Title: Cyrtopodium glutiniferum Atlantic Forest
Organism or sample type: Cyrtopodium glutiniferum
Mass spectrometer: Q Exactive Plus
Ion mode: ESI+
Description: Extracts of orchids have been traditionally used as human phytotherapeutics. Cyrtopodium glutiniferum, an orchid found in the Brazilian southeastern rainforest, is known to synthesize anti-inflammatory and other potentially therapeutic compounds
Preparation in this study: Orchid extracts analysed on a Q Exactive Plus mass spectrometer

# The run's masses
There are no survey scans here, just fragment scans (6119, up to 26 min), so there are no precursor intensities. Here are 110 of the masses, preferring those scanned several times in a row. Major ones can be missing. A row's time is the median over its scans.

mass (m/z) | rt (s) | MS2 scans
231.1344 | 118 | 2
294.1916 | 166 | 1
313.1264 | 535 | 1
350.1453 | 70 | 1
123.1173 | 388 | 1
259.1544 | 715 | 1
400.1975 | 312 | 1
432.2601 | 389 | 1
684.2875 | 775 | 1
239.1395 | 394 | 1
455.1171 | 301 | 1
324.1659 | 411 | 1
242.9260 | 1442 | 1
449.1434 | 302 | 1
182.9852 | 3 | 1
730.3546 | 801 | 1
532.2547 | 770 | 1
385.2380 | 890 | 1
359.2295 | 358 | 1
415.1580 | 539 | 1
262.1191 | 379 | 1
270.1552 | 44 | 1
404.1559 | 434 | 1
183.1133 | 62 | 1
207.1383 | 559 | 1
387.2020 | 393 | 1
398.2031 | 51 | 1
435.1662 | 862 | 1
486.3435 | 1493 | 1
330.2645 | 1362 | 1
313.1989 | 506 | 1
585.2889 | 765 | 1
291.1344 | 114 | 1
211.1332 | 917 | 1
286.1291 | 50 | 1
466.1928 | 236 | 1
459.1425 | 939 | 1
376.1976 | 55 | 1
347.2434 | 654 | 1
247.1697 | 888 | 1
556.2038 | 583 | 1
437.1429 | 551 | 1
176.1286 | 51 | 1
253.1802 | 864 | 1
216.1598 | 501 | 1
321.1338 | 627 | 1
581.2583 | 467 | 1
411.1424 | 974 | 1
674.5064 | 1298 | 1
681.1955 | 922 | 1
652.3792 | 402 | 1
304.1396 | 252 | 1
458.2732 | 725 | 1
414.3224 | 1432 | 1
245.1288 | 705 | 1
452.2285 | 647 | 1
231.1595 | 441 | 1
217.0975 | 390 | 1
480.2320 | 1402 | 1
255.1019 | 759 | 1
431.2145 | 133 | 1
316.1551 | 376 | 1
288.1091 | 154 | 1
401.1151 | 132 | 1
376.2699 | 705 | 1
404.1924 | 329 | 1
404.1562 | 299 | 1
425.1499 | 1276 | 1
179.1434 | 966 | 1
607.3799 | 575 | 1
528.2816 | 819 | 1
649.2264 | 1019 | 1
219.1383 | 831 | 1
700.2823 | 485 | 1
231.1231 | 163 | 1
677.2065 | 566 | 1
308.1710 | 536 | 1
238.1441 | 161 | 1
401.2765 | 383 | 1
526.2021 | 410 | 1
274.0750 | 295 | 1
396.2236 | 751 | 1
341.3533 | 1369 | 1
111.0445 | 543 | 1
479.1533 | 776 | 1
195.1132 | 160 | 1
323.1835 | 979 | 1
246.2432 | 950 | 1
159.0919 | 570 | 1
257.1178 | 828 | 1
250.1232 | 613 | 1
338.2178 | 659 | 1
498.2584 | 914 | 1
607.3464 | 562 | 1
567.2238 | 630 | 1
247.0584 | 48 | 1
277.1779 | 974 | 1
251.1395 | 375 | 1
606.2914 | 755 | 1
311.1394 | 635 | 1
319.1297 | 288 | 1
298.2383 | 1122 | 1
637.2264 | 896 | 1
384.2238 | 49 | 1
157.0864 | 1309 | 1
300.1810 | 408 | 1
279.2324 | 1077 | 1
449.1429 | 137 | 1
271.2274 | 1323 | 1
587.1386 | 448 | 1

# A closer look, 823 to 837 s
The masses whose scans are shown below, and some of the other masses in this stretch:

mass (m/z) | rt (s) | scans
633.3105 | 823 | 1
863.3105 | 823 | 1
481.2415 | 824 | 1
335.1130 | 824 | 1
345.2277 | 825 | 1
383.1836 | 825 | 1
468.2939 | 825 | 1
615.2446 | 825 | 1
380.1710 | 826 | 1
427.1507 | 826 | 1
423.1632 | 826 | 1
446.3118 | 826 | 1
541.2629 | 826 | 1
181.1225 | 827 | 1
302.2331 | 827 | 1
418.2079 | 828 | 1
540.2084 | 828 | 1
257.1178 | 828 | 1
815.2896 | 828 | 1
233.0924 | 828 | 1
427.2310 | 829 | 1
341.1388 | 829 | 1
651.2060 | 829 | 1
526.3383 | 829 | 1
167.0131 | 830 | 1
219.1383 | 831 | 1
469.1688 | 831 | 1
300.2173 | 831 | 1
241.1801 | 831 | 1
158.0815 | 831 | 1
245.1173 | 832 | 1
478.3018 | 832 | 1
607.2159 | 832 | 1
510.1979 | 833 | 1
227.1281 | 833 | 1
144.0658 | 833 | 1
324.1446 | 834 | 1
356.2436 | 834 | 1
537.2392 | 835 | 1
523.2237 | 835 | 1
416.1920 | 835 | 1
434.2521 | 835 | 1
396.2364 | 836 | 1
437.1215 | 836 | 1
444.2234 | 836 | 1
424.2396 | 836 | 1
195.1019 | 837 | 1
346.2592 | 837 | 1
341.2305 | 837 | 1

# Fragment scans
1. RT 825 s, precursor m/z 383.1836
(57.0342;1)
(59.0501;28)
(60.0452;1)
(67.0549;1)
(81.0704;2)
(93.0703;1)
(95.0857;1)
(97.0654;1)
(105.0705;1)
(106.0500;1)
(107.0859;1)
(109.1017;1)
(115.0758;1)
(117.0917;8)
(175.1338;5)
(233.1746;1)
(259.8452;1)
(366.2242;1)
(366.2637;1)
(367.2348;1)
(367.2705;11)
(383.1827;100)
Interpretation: Small ions: 117.0917 C6H13O2+, 81.0704 C6H9+. No confident formula. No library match.

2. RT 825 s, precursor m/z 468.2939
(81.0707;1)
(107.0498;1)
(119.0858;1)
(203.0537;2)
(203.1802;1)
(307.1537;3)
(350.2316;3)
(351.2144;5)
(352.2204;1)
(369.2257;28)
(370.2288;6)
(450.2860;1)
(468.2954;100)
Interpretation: C23H43NNaO7+; most likely C23H43NO7 as [M+Na]+. No structure assigned. This ion alone may not settle the call.

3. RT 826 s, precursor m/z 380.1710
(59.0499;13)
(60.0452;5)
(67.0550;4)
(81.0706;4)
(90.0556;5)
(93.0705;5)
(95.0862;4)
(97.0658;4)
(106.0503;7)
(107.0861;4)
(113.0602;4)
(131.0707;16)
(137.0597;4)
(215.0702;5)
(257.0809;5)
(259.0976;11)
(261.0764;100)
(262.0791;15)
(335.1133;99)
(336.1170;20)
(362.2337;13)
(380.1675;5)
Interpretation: Precursor loses C2H7N to 335.1133. Small ions: 131.0707 C6H11O3+, 106.0503 C3H8NO3+, 90.0556 C3H8NO2+, 60.0452 C2H6NO+, 59.0499 C3H7O+. No confident formula. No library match.

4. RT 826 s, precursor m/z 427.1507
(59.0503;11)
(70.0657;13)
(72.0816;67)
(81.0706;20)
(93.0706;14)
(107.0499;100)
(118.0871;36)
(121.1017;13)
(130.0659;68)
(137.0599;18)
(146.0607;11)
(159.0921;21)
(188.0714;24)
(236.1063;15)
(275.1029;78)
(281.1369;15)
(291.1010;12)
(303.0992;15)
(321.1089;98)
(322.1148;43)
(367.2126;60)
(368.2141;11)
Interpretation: Assigned product ions: 321.1089 C15H17N2O6+, 107.0499 C7H7O+. C22H23N2O7+; most likely C22H22N2O7 as [M+H]+. No structure assigned.

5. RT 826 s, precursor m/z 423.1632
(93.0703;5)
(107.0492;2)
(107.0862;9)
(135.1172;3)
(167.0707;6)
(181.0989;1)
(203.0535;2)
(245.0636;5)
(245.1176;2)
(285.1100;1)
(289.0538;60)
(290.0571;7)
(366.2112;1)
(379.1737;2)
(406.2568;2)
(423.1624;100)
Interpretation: Small ions: 107.0862 C8H11+, 93.0703 C7H9+. No confident formula. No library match.

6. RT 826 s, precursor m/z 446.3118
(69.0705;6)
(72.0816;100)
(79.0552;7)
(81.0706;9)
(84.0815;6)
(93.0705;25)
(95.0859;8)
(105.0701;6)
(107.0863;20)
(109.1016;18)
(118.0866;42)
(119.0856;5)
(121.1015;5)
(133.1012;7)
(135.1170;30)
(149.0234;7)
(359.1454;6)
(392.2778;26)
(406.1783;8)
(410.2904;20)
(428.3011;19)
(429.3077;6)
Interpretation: Appears at about the same time as scan 2, and the two masses fit one molecule, C23H43NO7, as [M+Na]+ there and [M+H]+ here. So this ion is probably C23H44NO7+.

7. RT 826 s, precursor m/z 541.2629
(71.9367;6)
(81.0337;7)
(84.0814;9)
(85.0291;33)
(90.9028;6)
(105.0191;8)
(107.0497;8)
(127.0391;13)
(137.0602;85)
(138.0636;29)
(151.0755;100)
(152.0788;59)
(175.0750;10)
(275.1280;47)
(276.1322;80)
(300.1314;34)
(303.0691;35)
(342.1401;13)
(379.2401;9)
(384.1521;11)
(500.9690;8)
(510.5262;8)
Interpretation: The ion is C25H42NaO11+. This scan alone may not settle the call.

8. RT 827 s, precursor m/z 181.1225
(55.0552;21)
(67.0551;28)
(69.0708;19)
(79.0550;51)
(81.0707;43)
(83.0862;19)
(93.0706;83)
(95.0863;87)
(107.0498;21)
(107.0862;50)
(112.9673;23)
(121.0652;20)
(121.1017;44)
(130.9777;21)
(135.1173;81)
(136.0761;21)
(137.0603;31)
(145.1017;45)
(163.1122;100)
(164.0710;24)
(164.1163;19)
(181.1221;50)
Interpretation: Precursor loses H2O to 163.1122, 2 H2O to 145.1017, CH2O2 to 135.1173, C2H4O2 to 121.1017. Assigned product ions: 163.1122 C11H15O+, 135.1173 C10H15+, 107.0862 C8H11+, 95.0863 C7H11+, 93.0706 C7H9+, 79.0550 C6H7+. C11H17O2+; most likely C11H16O2 as [M+H]+. No structure assigned.

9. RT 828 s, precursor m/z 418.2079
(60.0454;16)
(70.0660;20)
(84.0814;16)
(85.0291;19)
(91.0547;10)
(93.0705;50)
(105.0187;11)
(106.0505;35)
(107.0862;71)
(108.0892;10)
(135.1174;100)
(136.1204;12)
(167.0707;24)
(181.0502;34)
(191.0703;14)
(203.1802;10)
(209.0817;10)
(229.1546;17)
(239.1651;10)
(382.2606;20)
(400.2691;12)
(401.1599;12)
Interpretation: Fragments: 135.1174 C10H15+, 107.0862 C8H11+. Tentative composition C19H32NO9+.

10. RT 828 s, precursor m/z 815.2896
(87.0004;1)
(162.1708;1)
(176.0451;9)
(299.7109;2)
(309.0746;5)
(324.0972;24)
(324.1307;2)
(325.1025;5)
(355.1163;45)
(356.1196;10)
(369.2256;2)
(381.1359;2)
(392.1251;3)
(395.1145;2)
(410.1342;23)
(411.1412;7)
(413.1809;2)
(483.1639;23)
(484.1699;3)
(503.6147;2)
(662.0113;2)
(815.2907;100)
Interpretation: Assigned product ions: 483.1639 C24H28NaO9+, 411.1412 C30H19O2+, 381.1359 C22H21O6+, 355.1163 C18H20NaO6+, 309.0746 C16H14NaO5+. Tentative composition C42H48NaO15+.

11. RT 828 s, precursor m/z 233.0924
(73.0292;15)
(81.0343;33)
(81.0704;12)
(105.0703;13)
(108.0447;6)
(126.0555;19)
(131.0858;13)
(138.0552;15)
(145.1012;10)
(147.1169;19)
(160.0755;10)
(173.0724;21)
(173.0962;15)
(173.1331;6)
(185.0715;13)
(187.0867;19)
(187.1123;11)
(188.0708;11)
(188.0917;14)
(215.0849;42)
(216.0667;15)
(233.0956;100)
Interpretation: Precursor loses NH3 to 216.0667, CH3NO to 188.0708, CH2O2 to 187.0867, C2H4O2 to 173.0724. Small ions: 131.0858 C10H11+, 126.0555 C6H8NO2+, 105.0703 C8H9+, 81.0343 C5H5O+, 73.0292 C3H5O2+. No confident formula. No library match.

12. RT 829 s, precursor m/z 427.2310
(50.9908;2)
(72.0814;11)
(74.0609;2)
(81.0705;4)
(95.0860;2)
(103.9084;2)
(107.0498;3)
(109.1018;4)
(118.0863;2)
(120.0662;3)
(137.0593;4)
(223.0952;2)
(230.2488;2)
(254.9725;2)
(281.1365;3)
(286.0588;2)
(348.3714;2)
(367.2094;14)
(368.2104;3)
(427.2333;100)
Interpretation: Tentative composition C20H36NaO8+. The call may need more than this one scan.

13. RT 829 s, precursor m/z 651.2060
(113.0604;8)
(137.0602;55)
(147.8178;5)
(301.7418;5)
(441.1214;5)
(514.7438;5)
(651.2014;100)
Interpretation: Small ions: 113.0604 C6H9O2+. Candidate ion formulas, none certain: C32H36NaO13+, score 0.37. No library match.

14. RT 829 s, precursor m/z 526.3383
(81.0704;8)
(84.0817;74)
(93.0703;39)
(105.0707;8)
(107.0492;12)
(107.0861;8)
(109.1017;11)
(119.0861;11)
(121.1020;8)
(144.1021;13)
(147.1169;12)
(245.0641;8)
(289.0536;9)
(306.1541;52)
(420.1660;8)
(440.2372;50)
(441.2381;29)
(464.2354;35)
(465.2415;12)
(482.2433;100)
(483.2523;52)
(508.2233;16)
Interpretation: Tentative composition C28H48NO8+. This scan alone may not settle the call.

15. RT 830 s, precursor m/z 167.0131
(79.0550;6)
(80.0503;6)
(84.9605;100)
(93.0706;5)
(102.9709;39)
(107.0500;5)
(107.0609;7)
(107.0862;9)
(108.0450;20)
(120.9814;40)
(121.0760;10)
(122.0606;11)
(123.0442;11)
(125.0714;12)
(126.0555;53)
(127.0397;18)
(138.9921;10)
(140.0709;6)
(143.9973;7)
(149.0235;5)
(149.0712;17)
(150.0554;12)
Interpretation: Reads as calcium adduct ion (CaC5H7N2O2+).

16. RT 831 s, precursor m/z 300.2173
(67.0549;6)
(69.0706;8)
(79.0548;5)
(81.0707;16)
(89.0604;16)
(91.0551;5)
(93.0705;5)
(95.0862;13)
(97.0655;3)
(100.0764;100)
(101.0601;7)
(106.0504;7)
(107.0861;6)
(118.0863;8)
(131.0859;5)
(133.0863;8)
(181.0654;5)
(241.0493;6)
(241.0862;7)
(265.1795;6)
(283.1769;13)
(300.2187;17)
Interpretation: Assigned product ions: 100.0764 C5H10NO+, 95.0862 C7H11+, 81.0707 C6H9+, 69.0706 C5H9+. A weak lead: FA 13:1 amide of serine, C16H29NO4, [M+H]+.

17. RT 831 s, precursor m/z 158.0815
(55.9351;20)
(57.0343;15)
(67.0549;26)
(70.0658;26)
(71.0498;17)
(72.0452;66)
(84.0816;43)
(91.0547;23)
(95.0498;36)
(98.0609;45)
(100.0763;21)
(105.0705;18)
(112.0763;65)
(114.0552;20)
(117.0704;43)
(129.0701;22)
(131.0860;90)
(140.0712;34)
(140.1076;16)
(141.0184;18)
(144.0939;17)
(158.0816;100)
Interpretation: Precursor loses H2O to 140.0712, CH2O2 to 112.0763, C2H4O2 to 98.0609, C2H2O3 to 84.0816. Peaks explained: 140.0712 C7H10NO2+, 112.0763 C6H10NO+, 98.0609 C5H8NO+, 95.0498 C6H7O+, 84.0816 C5H10N+, 72.0452 C3H6NO+. C7H12NO3+; most likely C7H11NO3 as [M+H]+. No structure assigned.

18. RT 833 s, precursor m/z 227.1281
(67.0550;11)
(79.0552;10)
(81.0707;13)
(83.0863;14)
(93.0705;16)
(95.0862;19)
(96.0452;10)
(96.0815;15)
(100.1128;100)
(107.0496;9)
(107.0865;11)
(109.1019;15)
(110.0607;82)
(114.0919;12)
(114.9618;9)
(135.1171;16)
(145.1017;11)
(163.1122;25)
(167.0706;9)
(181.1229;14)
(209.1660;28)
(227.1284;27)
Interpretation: Precursor loses CH2O2 to 181.1229, CH2O2 + H2O to 163.1122, C5H8O4 to 95.0862, C6H10O4 to 81.0707. Assigned product ions: 163.1122 C11H15O+, 135.1171 C10H15+, 95.0862 C7H11+. Tentative composition C12H19O4+.

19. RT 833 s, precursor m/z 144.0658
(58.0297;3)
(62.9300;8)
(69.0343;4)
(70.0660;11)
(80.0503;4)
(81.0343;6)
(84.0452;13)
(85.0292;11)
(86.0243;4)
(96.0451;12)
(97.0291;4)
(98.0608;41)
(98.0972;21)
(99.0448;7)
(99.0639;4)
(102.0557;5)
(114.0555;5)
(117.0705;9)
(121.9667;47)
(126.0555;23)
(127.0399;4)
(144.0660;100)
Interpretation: Precursor loses H2O to 126.0555, CH2O2 to 98.0608, C2H4O2 to 84.0452, C2H2O3 to 70.0660. Fragments: 126.0555 C6H8NO2+, 98.0608 C5H8NO+, 96.0451 C5H6NO+, 85.0292 C4H5O2+, 84.0452 C4H6NO+, 70.0660 C4H8N+. The ion is C6H10NO3+.

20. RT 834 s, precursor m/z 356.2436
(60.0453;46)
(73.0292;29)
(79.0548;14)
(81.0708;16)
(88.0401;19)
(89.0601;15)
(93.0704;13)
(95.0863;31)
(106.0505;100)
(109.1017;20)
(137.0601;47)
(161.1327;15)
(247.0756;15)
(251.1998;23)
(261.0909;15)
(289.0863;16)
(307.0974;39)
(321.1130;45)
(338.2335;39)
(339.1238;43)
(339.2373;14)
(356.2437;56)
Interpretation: Precursor loses H2O to 338.2335. Fragment formulas: 338.2335 C19H32NO4+, 137.0601 C8H9O2+, 106.0505 C3H8NO3+, 60.0453 C2H6NO+. C19H34NO5+; most likely C19H33NO5 as [M+H]+. No structure assigned.

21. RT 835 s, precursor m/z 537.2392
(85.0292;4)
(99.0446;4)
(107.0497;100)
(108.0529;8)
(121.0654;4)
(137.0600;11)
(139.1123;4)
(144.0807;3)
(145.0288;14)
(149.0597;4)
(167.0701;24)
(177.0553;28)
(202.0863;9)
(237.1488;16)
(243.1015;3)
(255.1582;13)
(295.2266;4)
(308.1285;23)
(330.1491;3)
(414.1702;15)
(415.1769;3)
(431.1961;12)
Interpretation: Assigned ions: 177.0553 C10H9O3+, 145.0288 C9H5O2+, 137.0600 C8H9O2+, 107.0497 C7H7O+. C33H33N2O5+; most likely C33H32N2O5 as [M+H]+. No structure assigned.

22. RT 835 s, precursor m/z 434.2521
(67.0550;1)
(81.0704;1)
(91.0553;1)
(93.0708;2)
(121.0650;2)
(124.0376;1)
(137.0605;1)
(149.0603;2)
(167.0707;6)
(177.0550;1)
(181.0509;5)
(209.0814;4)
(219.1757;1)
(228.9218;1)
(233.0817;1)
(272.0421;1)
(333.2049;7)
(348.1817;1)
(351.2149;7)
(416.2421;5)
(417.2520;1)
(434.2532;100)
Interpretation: Precursor loses H2O to 416.2421. Assigned ions: 416.2421 C22H35NNaO5+, 333.2049 C18H30NaO4+, 167.0707 C9H11O3+. Tentative composition C22H37NNaO6+.

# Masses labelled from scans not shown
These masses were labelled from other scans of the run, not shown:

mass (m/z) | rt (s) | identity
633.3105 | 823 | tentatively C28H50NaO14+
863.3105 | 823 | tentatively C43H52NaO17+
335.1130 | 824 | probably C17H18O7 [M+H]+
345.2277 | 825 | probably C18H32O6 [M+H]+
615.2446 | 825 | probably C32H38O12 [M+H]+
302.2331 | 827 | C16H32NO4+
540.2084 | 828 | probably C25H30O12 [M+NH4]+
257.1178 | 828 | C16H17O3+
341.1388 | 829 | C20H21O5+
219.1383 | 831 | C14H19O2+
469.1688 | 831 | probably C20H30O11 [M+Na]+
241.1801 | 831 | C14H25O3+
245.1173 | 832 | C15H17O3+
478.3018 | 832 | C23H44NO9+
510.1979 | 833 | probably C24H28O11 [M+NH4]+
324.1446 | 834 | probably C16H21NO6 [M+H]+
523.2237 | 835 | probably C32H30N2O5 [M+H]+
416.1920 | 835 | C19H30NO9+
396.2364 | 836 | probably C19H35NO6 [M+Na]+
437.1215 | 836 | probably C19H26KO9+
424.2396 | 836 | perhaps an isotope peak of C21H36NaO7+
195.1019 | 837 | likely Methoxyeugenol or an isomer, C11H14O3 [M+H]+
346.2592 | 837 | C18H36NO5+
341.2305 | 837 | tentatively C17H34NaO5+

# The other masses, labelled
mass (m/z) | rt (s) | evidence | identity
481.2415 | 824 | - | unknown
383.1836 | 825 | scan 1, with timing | probably [M+K]+ of the molecule that gives 345.2277 (C18H32O6)
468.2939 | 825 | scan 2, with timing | probably [M+Na]+ of the molecule that gives 446.3118 (C23H43NO7)
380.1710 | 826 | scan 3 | unknown
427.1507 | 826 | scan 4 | probably C22H22N2O7 [M+H]+
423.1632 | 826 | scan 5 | unknown
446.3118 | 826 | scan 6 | probably C23H43NO7 [M+H]+
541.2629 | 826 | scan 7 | probably C25H42NaO11+
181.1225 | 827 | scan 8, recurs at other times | probably C11H16O2 [M+H]+ (perhaps background, or a peak's tail)
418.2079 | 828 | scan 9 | tentatively C19H32NO9+
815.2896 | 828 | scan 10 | tentatively C42H48NaO15+
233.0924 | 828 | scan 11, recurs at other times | unknown (perhaps background, or a peak's tail)
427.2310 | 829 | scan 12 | tentatively C20H36NaO8+
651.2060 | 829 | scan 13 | unknown
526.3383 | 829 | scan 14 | tentatively C28H48NO8+
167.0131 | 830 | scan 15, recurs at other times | probably a calcium adduct ion (perhaps background, or a peak's tail)
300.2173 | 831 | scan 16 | tentatively FA 13:1 amide of serine, C16H29NO4 [M+H]+
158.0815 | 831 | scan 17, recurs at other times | probably C7H11NO3 [M+H]+ (perhaps background, or a peak's tail)
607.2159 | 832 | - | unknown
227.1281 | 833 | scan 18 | tentatively C12H19O4+
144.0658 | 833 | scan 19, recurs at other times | C6H10NO3+ (perhaps background, or a peak's tail)
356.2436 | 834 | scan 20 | probably C19H33NO5 [M+H]+
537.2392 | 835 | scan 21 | probably C33H32N2O5 [M+H]+
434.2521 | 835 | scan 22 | tentatively C22H37NNaO6+
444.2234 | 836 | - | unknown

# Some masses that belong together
- At 825 s, 2 masses probably come from one molecule, C18H32O6: 345.2277 [M+H]+ and 383.1836 [M+K]+.
- At 826 s, 2 masses probably come from one molecule, C23H43NO7: 446.3118 [M+H]+ and 468.2939 [M+Na]+.